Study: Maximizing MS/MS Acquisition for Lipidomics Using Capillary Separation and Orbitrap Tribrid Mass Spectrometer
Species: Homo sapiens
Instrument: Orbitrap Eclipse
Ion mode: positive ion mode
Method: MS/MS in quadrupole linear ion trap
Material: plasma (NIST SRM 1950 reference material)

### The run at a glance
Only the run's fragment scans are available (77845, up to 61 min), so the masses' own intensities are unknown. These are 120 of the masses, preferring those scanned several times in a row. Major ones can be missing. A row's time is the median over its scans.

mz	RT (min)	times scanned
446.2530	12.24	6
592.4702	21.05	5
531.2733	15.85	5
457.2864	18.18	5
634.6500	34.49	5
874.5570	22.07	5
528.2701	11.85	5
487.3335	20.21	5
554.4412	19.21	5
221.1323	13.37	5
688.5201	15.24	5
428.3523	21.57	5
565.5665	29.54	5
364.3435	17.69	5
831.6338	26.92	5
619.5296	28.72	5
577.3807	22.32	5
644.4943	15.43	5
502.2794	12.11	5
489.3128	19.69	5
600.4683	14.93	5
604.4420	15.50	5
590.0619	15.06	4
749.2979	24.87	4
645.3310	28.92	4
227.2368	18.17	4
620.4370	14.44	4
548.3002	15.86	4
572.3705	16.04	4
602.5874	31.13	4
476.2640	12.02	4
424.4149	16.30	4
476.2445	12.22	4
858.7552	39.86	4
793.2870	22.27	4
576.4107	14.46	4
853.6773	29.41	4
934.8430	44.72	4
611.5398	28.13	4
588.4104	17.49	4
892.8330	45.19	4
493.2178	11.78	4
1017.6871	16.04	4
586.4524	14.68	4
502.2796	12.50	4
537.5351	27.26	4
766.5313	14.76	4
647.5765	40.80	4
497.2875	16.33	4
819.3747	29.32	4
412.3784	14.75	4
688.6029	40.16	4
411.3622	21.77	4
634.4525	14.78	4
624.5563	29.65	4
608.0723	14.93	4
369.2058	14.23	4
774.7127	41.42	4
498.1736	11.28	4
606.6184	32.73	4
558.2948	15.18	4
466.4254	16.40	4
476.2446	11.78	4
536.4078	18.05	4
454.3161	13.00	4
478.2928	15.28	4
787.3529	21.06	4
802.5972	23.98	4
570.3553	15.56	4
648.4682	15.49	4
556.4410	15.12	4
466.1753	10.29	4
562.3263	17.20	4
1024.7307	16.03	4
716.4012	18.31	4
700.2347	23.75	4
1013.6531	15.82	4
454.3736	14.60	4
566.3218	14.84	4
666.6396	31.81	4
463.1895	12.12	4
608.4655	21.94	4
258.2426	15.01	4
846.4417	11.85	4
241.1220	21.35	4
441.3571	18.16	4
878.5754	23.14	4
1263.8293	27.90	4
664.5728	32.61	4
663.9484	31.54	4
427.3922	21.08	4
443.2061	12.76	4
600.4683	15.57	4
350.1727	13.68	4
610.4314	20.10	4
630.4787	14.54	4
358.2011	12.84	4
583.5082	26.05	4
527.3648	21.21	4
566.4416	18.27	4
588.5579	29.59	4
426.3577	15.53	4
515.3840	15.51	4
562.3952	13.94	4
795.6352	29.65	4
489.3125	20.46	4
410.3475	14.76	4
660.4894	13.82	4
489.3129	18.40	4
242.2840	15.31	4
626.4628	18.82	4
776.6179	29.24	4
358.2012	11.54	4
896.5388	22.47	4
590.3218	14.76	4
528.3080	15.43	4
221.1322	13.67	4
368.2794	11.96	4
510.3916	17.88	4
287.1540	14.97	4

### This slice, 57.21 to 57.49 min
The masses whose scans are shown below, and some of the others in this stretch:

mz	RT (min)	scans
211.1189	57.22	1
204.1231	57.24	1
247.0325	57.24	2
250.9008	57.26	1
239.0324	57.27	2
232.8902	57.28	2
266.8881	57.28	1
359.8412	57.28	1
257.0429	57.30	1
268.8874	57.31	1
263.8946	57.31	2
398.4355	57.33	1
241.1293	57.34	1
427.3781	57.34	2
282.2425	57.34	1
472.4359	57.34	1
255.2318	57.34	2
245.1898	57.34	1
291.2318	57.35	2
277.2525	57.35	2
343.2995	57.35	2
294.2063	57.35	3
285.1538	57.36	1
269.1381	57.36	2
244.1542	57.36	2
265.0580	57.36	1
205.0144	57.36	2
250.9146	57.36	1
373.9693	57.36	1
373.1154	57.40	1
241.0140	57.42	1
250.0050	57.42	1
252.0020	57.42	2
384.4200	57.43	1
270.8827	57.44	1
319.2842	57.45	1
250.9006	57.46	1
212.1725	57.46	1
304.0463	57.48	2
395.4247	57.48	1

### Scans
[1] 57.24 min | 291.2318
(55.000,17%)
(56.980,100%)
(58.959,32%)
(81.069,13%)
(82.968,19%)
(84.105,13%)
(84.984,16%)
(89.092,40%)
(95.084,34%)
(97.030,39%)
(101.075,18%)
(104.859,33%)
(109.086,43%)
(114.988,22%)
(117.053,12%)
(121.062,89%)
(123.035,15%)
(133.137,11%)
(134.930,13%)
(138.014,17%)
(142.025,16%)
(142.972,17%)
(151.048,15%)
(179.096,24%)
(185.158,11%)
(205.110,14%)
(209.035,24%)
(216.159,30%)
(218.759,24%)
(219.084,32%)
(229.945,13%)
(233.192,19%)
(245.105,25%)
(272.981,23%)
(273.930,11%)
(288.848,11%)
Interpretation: Best ion formula, uncertain: C19H31O2+. Some main peaks are unassigned, so the spectrum may be mixed.

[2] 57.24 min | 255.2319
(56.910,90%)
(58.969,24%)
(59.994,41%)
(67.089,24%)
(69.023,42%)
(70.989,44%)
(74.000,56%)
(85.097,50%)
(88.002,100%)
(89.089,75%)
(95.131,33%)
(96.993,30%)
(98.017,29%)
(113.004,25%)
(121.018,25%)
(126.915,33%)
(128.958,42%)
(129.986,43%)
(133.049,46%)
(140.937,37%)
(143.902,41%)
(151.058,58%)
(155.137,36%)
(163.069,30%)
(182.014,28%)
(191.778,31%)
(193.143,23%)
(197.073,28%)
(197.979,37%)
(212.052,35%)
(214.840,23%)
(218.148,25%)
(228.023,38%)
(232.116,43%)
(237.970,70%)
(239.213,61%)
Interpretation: Best ion formula, uncertain: C16H31O2+. Some main peaks are unassigned, so the spectrum may be mixed.

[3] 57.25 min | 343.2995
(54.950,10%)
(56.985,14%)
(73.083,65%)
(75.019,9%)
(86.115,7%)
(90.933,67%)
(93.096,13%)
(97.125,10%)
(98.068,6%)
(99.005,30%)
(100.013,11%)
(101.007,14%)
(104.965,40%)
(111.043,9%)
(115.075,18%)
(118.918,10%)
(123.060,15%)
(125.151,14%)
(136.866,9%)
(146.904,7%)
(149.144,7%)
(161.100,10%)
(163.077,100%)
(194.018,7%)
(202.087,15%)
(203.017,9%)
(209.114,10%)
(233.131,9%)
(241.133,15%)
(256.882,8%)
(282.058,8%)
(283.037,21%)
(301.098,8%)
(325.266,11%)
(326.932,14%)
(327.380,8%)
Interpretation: No confident formula. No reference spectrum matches.

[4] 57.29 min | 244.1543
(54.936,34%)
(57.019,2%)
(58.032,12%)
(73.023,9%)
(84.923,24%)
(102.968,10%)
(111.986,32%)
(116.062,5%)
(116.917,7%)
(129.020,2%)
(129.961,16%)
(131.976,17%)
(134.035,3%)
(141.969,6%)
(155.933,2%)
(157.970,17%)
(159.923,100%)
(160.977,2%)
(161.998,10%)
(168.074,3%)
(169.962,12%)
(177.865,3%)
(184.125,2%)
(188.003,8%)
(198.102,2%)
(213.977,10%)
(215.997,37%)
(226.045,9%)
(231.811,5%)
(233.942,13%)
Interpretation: Best ion formula, uncertain: C12H22NO4+. Some main peaks are unassigned, so the spectrum may be mixed.

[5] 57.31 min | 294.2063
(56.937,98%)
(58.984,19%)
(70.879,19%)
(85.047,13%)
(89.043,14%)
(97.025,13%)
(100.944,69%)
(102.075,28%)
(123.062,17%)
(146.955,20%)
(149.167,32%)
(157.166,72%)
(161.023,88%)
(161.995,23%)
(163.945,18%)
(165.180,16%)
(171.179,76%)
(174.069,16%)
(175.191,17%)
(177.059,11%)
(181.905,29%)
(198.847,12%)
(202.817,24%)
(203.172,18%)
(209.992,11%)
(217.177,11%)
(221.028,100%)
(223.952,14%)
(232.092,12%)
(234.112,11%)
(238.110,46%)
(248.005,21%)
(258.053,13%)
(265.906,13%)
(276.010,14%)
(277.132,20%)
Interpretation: Best ion formula, uncertain: C17H28NO3+. Some main peaks are unassigned, so the spectrum may be mixed.

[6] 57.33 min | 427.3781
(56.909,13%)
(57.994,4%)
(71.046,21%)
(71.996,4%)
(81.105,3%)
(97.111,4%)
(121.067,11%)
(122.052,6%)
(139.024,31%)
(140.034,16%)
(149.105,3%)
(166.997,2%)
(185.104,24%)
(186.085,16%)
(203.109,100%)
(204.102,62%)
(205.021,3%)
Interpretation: The ion is C26H51O4+. A better scan would help confirm this. Some main peaks are unassigned, so the spectrum may be mixed.

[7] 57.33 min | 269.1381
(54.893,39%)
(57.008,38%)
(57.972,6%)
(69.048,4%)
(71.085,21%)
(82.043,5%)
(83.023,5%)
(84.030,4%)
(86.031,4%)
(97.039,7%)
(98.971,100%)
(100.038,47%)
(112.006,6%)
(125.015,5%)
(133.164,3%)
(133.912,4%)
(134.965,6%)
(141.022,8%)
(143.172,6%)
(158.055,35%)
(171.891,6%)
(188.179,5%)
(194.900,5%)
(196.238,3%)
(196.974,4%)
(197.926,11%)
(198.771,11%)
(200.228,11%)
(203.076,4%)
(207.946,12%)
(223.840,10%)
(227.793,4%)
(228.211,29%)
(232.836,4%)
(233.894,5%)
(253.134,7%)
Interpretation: No confident formula. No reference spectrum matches.

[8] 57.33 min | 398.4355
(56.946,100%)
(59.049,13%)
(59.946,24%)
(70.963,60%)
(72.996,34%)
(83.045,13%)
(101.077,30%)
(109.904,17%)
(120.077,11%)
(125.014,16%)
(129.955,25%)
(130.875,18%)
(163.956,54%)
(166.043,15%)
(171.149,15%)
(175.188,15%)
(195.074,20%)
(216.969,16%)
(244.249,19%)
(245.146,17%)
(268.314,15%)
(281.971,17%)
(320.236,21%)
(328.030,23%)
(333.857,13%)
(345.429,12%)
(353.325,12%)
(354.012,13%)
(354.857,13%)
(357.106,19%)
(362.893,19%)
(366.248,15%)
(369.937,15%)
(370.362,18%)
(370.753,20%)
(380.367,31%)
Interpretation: No confident formula. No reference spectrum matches.

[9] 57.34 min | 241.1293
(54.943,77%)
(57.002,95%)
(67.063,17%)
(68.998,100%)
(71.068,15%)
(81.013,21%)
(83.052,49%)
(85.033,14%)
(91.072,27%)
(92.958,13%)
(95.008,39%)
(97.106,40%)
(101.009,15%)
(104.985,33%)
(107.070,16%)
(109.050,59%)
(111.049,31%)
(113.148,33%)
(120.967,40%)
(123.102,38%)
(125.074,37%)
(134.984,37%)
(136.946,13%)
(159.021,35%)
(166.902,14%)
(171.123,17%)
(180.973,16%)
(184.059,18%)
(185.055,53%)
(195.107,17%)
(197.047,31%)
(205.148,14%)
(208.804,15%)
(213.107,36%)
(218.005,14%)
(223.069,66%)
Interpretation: No confident formula. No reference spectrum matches.

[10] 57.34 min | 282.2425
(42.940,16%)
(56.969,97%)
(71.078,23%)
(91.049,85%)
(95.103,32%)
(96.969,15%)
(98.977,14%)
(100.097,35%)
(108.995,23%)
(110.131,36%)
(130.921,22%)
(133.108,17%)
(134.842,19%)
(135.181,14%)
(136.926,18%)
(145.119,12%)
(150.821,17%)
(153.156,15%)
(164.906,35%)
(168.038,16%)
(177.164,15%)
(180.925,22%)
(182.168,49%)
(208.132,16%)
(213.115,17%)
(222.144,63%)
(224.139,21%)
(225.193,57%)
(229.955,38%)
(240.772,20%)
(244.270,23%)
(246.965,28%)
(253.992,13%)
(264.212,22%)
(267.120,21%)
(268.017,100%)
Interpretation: Best ion formula, uncertain: C17H32NO2+. Some main peaks are unassigned, so the spectrum may be mixed.

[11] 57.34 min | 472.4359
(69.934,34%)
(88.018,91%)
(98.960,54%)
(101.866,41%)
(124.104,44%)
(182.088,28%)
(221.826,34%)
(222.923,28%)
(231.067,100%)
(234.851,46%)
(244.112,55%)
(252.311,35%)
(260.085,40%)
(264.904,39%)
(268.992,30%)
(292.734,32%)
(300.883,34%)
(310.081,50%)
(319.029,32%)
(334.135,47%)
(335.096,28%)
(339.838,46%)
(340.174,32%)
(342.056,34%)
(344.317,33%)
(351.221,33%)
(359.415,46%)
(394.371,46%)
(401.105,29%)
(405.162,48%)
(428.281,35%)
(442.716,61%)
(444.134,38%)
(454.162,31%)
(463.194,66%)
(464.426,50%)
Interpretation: Best ion formula, uncertain: C28H58NO4+. Some main peaks are unassigned, so the spectrum may be mixed.

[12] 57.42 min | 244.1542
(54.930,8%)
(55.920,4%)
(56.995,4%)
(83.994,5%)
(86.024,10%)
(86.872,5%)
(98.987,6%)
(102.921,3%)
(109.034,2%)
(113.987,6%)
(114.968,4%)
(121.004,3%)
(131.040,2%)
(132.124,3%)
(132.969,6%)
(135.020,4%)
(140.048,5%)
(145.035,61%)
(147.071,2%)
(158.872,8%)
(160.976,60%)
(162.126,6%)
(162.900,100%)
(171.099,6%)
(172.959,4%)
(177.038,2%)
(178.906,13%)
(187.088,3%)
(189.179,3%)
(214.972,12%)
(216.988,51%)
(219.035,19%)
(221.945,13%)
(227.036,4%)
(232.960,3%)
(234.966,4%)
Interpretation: Best ion formula, uncertain: C12H22NO4+. Some main peaks are unassigned, so the spectrum may be mixed.

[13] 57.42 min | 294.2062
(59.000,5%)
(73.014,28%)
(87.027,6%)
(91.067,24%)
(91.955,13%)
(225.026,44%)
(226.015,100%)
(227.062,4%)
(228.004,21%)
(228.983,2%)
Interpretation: Best ion formula, uncertain: C17H28NO3+. A better scan would help confirm this. Some main peaks are unassigned, so the spectrum may be mixed.

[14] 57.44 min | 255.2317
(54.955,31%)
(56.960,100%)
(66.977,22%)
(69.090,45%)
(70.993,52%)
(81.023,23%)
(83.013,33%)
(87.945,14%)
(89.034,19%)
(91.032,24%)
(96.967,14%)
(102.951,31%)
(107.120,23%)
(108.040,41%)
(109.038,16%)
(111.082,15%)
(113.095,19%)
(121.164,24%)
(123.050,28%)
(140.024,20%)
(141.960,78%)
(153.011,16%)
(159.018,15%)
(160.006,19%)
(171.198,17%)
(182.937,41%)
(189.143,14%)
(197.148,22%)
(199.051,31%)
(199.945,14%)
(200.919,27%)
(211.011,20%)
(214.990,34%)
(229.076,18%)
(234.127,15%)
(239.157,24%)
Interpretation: Best ion formula, uncertain: C16H31O2+. Some main peaks are unassigned, so the spectrum may be mixed.

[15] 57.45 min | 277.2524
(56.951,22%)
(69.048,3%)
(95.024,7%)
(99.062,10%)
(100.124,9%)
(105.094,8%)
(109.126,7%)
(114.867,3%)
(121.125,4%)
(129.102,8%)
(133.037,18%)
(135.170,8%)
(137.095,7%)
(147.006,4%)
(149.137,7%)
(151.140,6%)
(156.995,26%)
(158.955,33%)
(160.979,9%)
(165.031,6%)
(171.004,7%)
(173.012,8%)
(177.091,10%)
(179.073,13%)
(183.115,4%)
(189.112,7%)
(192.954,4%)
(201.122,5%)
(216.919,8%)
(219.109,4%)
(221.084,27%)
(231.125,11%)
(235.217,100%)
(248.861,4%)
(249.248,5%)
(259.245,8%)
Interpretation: Best ion formula, uncertain: C19H33O+. Some main peaks are unassigned, so the spectrum may be mixed.

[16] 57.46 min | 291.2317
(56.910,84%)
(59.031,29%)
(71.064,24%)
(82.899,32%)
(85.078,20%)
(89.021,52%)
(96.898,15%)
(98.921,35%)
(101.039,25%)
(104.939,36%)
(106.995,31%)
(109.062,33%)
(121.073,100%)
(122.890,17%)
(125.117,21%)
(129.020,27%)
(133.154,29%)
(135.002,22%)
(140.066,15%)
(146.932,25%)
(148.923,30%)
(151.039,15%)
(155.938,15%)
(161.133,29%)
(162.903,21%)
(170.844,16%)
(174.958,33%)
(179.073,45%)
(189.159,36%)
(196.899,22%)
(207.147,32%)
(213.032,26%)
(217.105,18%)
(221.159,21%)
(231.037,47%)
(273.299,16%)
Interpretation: Best ion formula, uncertain: C19H31O2+. Some main peaks are unassigned, so the spectrum may be mixed.

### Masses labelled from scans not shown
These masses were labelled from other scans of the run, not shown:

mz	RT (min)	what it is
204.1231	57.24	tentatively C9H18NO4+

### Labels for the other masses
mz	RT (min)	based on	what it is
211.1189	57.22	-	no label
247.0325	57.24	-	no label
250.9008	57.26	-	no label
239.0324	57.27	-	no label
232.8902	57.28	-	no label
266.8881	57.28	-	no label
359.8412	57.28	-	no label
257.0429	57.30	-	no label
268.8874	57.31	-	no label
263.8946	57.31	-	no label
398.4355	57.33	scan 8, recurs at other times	no label (perhaps background, or a peak's tail)
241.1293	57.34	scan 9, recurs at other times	no label (perhaps background, or a peak's tail)
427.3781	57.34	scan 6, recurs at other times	probably C26H51O4+ (the spectrum may be mixed) (perhaps background, or a peak's tail)
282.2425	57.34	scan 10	tentatively C17H32NO2+ (the spectrum may be mixed)
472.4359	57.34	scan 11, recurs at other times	tentatively C28H58NO4+ (the spectrum may be mixed) (perhaps background, or a peak's tail)
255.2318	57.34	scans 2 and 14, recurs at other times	tentatively C16H31O2+ (the spectrum may be mixed) (perhaps background, or a peak's tail)
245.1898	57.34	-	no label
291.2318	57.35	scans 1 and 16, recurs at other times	tentatively C19H31O2+ (the spectrum may be mixed) (perhaps background, or a peak's tail)
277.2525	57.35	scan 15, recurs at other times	tentatively C19H33O+ (the spectrum may be mixed) (perhaps background, or a peak's tail)
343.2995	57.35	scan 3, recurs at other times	no label (perhaps background, or a peak's tail)
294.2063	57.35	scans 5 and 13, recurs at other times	tentatively C17H28NO3+ (the spectrum may be mixed) (perhaps background, or a peak's tail)
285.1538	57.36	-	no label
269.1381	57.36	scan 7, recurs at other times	no label (perhaps background, or a peak's tail)
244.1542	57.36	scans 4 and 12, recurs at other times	tentatively C12H22NO4+ (the spectrum may be mixed) (perhaps background, or a peak's tail)
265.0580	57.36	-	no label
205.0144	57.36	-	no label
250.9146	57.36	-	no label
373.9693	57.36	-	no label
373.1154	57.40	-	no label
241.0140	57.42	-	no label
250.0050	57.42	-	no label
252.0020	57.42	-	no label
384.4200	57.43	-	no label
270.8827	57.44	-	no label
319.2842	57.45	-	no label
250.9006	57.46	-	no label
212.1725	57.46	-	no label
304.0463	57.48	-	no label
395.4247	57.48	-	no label